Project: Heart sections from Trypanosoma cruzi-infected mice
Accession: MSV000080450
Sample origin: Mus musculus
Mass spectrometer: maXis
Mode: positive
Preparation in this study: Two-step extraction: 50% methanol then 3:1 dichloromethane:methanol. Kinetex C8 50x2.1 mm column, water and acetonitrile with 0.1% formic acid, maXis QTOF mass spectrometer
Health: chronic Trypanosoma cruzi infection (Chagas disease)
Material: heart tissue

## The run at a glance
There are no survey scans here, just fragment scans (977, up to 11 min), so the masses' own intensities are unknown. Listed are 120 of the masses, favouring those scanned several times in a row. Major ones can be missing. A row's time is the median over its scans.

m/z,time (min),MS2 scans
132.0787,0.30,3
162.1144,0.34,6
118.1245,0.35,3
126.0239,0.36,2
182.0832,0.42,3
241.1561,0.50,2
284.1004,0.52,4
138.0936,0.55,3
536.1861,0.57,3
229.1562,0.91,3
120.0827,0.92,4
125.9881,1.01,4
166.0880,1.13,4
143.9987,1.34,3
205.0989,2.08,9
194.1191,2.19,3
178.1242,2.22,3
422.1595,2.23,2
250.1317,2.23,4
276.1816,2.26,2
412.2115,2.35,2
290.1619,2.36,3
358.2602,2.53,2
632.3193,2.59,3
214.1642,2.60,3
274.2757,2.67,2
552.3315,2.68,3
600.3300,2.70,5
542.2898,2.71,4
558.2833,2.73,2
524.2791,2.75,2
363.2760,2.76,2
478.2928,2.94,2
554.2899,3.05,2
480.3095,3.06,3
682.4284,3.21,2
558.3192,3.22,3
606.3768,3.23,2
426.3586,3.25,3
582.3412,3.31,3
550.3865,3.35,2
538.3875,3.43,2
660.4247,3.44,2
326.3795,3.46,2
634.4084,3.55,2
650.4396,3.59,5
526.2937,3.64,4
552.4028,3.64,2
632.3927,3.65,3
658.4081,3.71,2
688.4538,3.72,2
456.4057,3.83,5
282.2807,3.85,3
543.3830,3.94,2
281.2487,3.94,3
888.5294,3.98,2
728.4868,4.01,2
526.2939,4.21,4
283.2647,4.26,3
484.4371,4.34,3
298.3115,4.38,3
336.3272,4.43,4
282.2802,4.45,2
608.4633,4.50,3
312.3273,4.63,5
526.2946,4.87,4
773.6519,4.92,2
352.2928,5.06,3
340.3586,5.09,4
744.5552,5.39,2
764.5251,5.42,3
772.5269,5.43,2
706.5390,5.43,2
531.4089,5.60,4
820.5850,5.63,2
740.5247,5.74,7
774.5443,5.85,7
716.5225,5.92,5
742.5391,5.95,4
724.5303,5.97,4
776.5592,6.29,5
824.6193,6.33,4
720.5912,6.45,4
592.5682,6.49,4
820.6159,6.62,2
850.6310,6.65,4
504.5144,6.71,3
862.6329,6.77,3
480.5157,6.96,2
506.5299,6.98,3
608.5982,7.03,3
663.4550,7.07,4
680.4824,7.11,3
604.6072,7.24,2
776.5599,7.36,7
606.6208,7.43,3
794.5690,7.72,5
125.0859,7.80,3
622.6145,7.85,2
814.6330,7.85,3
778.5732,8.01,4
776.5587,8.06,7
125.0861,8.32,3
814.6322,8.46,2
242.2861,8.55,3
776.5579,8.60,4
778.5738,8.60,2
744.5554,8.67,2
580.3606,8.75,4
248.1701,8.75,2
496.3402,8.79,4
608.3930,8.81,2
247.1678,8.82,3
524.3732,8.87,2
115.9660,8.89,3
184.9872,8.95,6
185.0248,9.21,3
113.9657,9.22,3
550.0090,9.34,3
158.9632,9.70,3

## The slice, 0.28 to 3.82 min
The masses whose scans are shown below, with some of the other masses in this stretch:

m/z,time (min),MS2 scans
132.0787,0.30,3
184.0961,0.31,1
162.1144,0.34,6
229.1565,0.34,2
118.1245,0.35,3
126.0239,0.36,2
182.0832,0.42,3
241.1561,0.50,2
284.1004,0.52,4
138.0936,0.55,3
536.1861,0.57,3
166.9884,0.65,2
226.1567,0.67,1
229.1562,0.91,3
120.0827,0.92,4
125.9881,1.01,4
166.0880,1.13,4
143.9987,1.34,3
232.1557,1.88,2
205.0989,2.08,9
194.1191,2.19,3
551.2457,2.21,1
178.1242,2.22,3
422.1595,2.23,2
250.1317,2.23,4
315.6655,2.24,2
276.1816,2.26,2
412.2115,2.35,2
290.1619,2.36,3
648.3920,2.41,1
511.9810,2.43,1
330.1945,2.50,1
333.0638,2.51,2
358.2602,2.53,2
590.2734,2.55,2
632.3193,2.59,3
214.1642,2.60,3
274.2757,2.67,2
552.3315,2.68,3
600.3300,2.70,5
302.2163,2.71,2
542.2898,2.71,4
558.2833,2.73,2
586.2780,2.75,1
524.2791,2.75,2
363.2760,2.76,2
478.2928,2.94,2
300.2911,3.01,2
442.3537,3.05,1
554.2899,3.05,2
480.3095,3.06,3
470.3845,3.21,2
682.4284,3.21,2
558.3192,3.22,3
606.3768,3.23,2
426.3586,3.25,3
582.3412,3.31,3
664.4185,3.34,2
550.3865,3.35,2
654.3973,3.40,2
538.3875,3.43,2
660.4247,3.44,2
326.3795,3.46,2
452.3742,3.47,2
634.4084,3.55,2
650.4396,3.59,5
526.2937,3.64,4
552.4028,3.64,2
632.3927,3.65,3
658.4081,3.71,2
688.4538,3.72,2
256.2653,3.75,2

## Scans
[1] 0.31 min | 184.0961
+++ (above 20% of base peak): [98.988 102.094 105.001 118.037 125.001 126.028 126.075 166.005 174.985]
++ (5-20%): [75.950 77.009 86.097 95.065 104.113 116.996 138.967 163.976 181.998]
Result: Best ion formula, uncertain: C7H15NNaO3+. This ion alone may not settle the call. Some main peaks are unassigned, so the spectrum may be mixed.

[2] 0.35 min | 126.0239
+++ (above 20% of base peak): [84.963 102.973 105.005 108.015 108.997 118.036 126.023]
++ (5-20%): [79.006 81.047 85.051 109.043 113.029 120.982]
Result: Neutral losses: NH3 to 108.997, H2O to 108.015. No formula scored well. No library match.

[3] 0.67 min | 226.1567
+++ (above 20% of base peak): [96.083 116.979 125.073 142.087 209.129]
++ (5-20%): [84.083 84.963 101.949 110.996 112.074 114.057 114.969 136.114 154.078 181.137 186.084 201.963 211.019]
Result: Neutral losses: CH3NO to 181.137. Tentative formulas, best first: C11H20N3O2+ 0.60. Top candidate: [M+H]+ of C11H19N3O2. Assuming C11H20N3O2+: fragments: 209.129 C11H17N2O2+, 142.087 C7H12NO2+, 136.114 C9H14N+, 125.073 C6H9N2O+, 114.057 C5H8NO2+, 96.083 C6H10N+. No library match.

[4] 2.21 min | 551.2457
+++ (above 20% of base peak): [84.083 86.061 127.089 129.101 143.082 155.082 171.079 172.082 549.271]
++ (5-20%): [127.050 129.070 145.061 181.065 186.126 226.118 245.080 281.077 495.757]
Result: Low-mass fragments fit 143.082 C6H11N2O2+, 127.089 C6H11N2O+, 86.061 C4H8NO+. No formula scored well. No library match.

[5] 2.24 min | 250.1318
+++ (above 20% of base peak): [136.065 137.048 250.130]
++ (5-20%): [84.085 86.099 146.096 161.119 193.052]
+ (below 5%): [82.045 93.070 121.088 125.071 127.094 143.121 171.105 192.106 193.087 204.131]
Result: Best ion formula, uncertain: C11H16N5O2+. This scan alone may not settle the call. Estimated probability 0.65.

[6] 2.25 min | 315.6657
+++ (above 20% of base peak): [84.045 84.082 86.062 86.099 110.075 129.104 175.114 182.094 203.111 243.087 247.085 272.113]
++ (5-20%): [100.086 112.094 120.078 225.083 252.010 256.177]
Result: Low-mass fragments fit 84.082 C5H10N+, 84.045 C4H6NO+. No formula scored well. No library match.

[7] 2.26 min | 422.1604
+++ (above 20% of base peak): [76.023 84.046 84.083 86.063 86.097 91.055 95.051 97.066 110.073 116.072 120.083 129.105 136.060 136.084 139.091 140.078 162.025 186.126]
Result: C16H28N3O8S+; most likely C16H27N3O8S as [M+H]+. No structure assigned. This scan alone may not settle the call. Estimated probability 0.74.
Annotated peaks:
76.023 C2H6NS+
84.046 C4H6NO+
86.097 C5H12N+
91.055 C7H7+
95.051 C6H7O+
97.066 C6H9O+
116.072 C5H10NO2+
120.083 C8H10N+
186.126 C8H16N3O2+

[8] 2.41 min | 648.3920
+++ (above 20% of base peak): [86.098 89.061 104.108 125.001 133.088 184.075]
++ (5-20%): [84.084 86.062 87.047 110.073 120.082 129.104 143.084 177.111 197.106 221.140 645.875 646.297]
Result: Low-mass fragments fit 129.104 C6H13N2O+, 120.082 C8H10N+, 104.108 C5H14NO+, 89.061 C4H9O2+, 86.098 C5H12N+, 86.062 C4H8NO+. No formula scored well. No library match.

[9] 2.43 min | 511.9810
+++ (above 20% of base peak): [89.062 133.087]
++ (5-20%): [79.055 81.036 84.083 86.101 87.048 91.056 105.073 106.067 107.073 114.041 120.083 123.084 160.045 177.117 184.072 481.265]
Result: Low-mass fragments fit 91.056 C7H7+, 84.083 C5H10N+, 79.055 C6H7+. No formula scored well. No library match.

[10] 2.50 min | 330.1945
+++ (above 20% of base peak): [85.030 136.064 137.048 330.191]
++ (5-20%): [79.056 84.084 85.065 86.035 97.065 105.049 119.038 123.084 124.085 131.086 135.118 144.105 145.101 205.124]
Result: Low-mass fragments fit 135.118 C10H15+, 79.056 C6H7+. No formula scored well. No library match.

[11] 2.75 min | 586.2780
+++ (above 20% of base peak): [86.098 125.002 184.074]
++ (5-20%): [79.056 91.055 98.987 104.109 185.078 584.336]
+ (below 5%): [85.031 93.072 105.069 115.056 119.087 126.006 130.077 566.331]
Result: Low-mass fragments fit 104.109 C5H14NO+, 91.055 C7H7+, 79.056 C6H7+. No formula scored well. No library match.

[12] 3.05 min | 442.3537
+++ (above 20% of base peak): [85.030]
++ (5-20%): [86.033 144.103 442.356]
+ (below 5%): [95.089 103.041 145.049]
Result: Fragments are those of a acylcarnitine. Mass fits CAR 18:1;O, C25H47NO5, as [M+H]+.
Annotated peaks:
85.030 C4H5O2+
144.103 C7H14NO2+
442.356 C25H48NO5+ (precursor)

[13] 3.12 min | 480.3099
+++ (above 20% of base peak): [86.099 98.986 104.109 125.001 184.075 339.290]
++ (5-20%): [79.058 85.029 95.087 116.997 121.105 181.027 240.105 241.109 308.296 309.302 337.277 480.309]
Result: Appears at about the same time as scan 12, and together they fit one molecule, C25H47NO5, as [M+H]+ there and [M+K]+ here. Going by this scan only: Composition C23H47NO7P+; not identified further. Estimated probability 1.00.
Annotated peaks:
85.029 C4H5O2+
95.087 C7H11+
104.109 C5H14NO+
181.027 C5H10O5P+
184.075 C5H15NO4P+
308.296 C20H38NO+ (loss of C3H9O6P)
337.277 C21H37O3+
339.290 C21H39O3+ (loss of C2H8NO4P)
480.309 C23H47NO7P+ (precursor)

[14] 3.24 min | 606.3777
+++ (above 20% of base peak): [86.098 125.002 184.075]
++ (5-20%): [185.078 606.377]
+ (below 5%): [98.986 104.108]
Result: A weak lead: PC 22:2;O, C30H56NO9P, [M+H]+. Estimated probability 0.56.
Annotated peaks:
86.098 C5H12N+
98.986 H4O4P+
184.075 C5H15NO4P+
606.377 C30H57NO9P+ (precursor)

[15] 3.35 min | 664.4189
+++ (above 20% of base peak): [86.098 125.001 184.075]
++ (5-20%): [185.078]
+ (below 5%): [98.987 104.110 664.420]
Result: Best ion formula, uncertain: C33H63NO10P+.
Annotated peaks:
184.075 C5H15NO4P+
664.420 C33H63NO10P+ (precursor)

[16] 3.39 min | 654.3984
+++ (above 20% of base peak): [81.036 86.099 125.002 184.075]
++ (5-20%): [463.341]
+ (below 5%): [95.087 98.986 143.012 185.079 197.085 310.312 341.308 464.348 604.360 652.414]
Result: Best ion formula, uncertain: C31H61NO11P+. This ion alone may not settle the call. Estimated probability 0.84.
Annotated peaks:
184.075 C5H15NO4P+
463.341 C28H48O3P+

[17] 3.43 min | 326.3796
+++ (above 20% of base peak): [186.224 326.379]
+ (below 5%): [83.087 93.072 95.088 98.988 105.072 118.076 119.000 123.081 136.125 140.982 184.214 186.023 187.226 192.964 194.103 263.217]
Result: Tentatively Didecyl-dimethylammonium, CCCCCCCCCC[N+](C)(C)CCCCCCCCCC or a related isomer (C22H48N, [M]+). Estimated probability 0.56.
Annotated peaks:
186.224 C12H28N+ (loss of C10H20)
326.379 C22H48N+ (precursor)

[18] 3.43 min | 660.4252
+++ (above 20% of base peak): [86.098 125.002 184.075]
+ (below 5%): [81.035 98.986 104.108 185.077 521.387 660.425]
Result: A weak lead: PC 26:2;O2, C34H64NO10P, [M+H-H2O]+. Estimated probability 0.51.
Annotated peaks:
86.098 C5H12N+
184.075 C5H15NO4P+
660.425 C34H63NO9P+ (precursor)

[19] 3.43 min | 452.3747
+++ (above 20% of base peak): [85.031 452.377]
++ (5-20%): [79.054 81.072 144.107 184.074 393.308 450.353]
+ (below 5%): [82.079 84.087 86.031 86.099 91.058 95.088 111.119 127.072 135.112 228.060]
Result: Composition C27H50NO4+; not identified further. This scan alone may not settle the call. Some main peaks are unassigned, so the spectrum may be mixed.

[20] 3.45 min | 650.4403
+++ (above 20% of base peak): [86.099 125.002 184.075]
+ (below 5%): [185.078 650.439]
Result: Probably PC 25:1;O, C33H65NO9P, as [M]+. Estimated probability 0.70.
Annotated peaks:
184.075 C5H15NO4P+
650.439 C33H65NO9P+ (precursor)

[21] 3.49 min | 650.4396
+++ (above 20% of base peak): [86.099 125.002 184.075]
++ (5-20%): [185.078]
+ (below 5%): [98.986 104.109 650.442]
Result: Probably PC 25:1;O, C33H65NO9P, as [M]+. Estimated probability 0.70.
Annotated peaks:
184.075 C5H15NO4P+
650.442 C33H65NO9P+ (precursor)

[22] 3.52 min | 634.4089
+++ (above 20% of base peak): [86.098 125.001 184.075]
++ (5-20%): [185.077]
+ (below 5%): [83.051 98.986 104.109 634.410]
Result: A weak lead: PC 24:2;O, C32H60NO9P, [M+H]+. Estimated probability 0.97.
Annotated peaks:
86.098 C5H12N+
184.075 C5H15NO4P+
634.410 C32H61NO9P+ (precursor)

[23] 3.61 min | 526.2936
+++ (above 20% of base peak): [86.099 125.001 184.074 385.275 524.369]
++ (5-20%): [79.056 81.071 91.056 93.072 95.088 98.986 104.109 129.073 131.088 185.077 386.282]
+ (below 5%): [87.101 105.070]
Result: Best ion formula, uncertain: C27H45NO7P+. Estimated probability 0.52.
Annotated peaks:
79.056 C6H7+
81.071 C6H9+
91.056 C7H7+
95.088 C7H11+
98.986 H4O4P+
104.109 C5H14NO+
105.070 C8H9+
184.074 C5H15NO4P+

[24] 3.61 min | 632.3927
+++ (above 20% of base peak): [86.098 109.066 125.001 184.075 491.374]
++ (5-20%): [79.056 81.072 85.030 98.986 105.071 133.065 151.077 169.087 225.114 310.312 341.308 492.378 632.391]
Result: Best ion formula, uncertain: C32H59NO9P+. Estimated probability 0.76.
Annotated peaks:
79.056 C6H7+
81.072 C6H9+
85.030 C4H5O2+
86.098 C5H12N+
105.071 C8H9+
109.066 C7H9O+
133.065 C9H9O+
151.077 C9H11O2+
169.087 C9H13O3+
184.075 C5H15NO4P+
225.114 C12H17O4+
310.312 C20H40NO+
341.308 C21H41O3+
491.374 C30H51O5+ (loss of C2H8NO4P)
632.391 C32H59NO9P+ (precursor)

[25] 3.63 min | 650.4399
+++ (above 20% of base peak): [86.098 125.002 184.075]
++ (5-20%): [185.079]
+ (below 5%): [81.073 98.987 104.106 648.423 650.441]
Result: A weak lead: PC 25:1;O, C33H65NO9P, [M]+. Estimated probability 0.70.
Annotated peaks:
86.098 C5H12N+
184.075 C5H15NO4P+
650.441 C33H65NO9P+ (precursor)

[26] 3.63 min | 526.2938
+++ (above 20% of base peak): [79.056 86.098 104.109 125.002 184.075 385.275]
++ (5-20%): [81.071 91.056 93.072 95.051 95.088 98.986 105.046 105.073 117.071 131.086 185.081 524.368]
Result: Best ion formula, uncertain: C27H45NO7P+. Estimated probability 0.52.
Annotated peaks:
79.056 C6H7+
81.071 C6H9+
86.098 C5H12N+
91.056 C7H7+
93.072 C7H9+
98.986 H4O4P+
104.109 C5H14NO+
117.071 C9H9+
131.086 C10H11+
184.075 C5H15NO4P+

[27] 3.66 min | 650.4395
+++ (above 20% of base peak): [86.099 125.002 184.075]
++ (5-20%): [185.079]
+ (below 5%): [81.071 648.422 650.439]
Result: A weak lead: PC 25:1;O, C33H65NO9P, [M]+. Estimated probability 0.70.
Annotated peaks:
184.075 C5H15NO4P+
650.439 C33H65NO9P+ (precursor)

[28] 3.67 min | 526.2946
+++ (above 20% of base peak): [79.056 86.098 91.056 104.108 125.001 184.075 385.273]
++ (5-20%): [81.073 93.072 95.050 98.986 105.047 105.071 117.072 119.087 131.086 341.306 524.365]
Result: Best ion formula, uncertain: C27H45NO7P+. Estimated probability 0.52.
Annotated peaks:
86.098 C5H12N+
91.056 C7H7+
93.072 C7H9+
95.050 C6H7O+
98.986 H4O4P+
104.108 C5H14NO+
105.071 C8H9+
117.072 C9H9+
119.087 C9H11+
131.086 C10H11+
184.075 C5H15NO4P+
341.306 C21H41O3+ (loss of C6H4NO4P)

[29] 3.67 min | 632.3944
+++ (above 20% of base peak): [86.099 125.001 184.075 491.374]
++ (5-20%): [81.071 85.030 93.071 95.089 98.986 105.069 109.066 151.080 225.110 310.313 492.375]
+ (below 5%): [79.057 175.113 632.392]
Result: Best ion formula, uncertain: C32H59NO9P+. Estimated probability 0.76. Likely class: Glycerophospholipids.
Annotated peaks:
81.071 C6H9+
85.030 C4H5O2+
93.071 C7H9+
109.066 C7H9O+
175.113 C12H15O+
184.075 C5H15NO4P+
310.313 C20H40NO+
491.374 C30H51O5+ (loss of C2H8NO4P)
632.392 C32H59NO9P+ (precursor)

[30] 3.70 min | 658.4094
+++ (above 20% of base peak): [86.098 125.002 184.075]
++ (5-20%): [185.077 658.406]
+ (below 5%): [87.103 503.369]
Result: Best ion formula, uncertain: C32H62NNaO9P+. This ion alone may not settle the call. Estimated probability 0.57.
Annotated peaks:
86.098 C5H12N+
658.406 C32H62NNaO9P+ (precursor)

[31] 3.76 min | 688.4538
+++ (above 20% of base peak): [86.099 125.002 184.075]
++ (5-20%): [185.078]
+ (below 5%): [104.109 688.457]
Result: Best ion formula, uncertain: C36H67NO9P+. Estimated probability 0.88.
Annotated peaks:
184.075 C5H15NO4P+
688.457 C36H67NO9P+ (precursor)

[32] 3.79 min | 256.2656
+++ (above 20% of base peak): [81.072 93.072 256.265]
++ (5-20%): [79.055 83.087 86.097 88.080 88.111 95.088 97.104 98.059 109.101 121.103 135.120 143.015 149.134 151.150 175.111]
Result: Composition C16H34NO+; not identified further. This scan alone may not settle the call.

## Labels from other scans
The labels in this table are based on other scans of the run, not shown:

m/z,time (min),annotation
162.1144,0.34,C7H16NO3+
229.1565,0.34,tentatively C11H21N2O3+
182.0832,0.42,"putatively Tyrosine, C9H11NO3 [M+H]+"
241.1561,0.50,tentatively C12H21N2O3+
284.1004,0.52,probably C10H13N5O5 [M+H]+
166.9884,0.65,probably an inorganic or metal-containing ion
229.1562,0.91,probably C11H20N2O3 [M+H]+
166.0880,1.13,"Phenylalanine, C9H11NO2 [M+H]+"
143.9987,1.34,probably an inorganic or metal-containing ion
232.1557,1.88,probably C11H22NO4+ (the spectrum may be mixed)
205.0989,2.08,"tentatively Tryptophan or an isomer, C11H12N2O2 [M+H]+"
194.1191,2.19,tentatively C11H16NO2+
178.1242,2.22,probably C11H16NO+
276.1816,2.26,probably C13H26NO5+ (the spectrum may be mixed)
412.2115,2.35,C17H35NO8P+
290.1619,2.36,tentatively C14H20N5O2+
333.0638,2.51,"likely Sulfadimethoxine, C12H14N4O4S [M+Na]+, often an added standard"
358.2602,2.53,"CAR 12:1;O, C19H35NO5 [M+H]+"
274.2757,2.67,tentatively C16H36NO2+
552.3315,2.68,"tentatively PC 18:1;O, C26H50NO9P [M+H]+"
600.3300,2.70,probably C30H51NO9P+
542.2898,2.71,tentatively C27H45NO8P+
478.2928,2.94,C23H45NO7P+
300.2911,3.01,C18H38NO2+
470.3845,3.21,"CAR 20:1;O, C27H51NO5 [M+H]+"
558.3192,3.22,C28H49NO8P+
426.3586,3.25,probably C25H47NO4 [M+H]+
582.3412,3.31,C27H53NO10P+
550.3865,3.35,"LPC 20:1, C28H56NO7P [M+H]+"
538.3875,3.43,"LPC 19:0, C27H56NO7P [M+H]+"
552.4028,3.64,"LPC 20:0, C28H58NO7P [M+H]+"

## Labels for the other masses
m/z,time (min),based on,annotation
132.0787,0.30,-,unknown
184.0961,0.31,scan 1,tentatively C7H15NNaO3+ (the spectrum may be mixed)
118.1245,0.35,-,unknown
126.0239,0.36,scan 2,unknown
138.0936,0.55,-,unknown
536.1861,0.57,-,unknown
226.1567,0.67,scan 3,unknown
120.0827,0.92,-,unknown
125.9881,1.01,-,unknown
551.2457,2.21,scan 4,unknown
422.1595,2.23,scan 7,probably C16H27N3O8S [M+H]+
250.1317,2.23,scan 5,tentatively C11H16N5O2+
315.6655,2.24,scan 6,unknown
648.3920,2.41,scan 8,unknown
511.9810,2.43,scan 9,unknown
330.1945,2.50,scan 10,unknown
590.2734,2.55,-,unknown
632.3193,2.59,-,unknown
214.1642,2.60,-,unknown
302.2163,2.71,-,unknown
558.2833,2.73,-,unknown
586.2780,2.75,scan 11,unknown
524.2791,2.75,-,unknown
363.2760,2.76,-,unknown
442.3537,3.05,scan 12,"CAR 18:1;O, C25H47NO5 [M+H]+"
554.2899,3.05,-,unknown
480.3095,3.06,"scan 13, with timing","C23H47NO7P+, though it may just be [M+K]+ of the molecule that gives 442.3537 (CAR 18:1;O)"
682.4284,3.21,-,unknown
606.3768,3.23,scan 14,"tentatively PC 22:2;O, C30H56NO9P [M+H]+"
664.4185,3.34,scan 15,tentatively C33H63NO10P+
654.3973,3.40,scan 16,tentatively C31H61NO11P+
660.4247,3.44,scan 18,"tentatively PC 26:2;O2, C34H64NO10P [M+H-H2O]+"
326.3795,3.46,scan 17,"tentatively Didecyl-dimethylammonium or an isomer, C22H48N [M]+, usually a lab contaminant"
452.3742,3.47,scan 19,probably C27H50NO4+ (the spectrum may be mixed)
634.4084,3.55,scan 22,"tentatively PC 24:2;O, C32H60NO9P [M+H]+"
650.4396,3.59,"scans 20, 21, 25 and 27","likely PC 25:1;O, C33H65NO9P [M]+"
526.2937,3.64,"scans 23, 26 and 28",tentatively C27H45NO7P+
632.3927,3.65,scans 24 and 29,tentatively C32H59NO9P+
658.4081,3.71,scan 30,tentatively C32H62NNaO9P+
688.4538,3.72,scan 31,tentatively C36H67NO9P+
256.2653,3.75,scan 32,probably C16H34NO+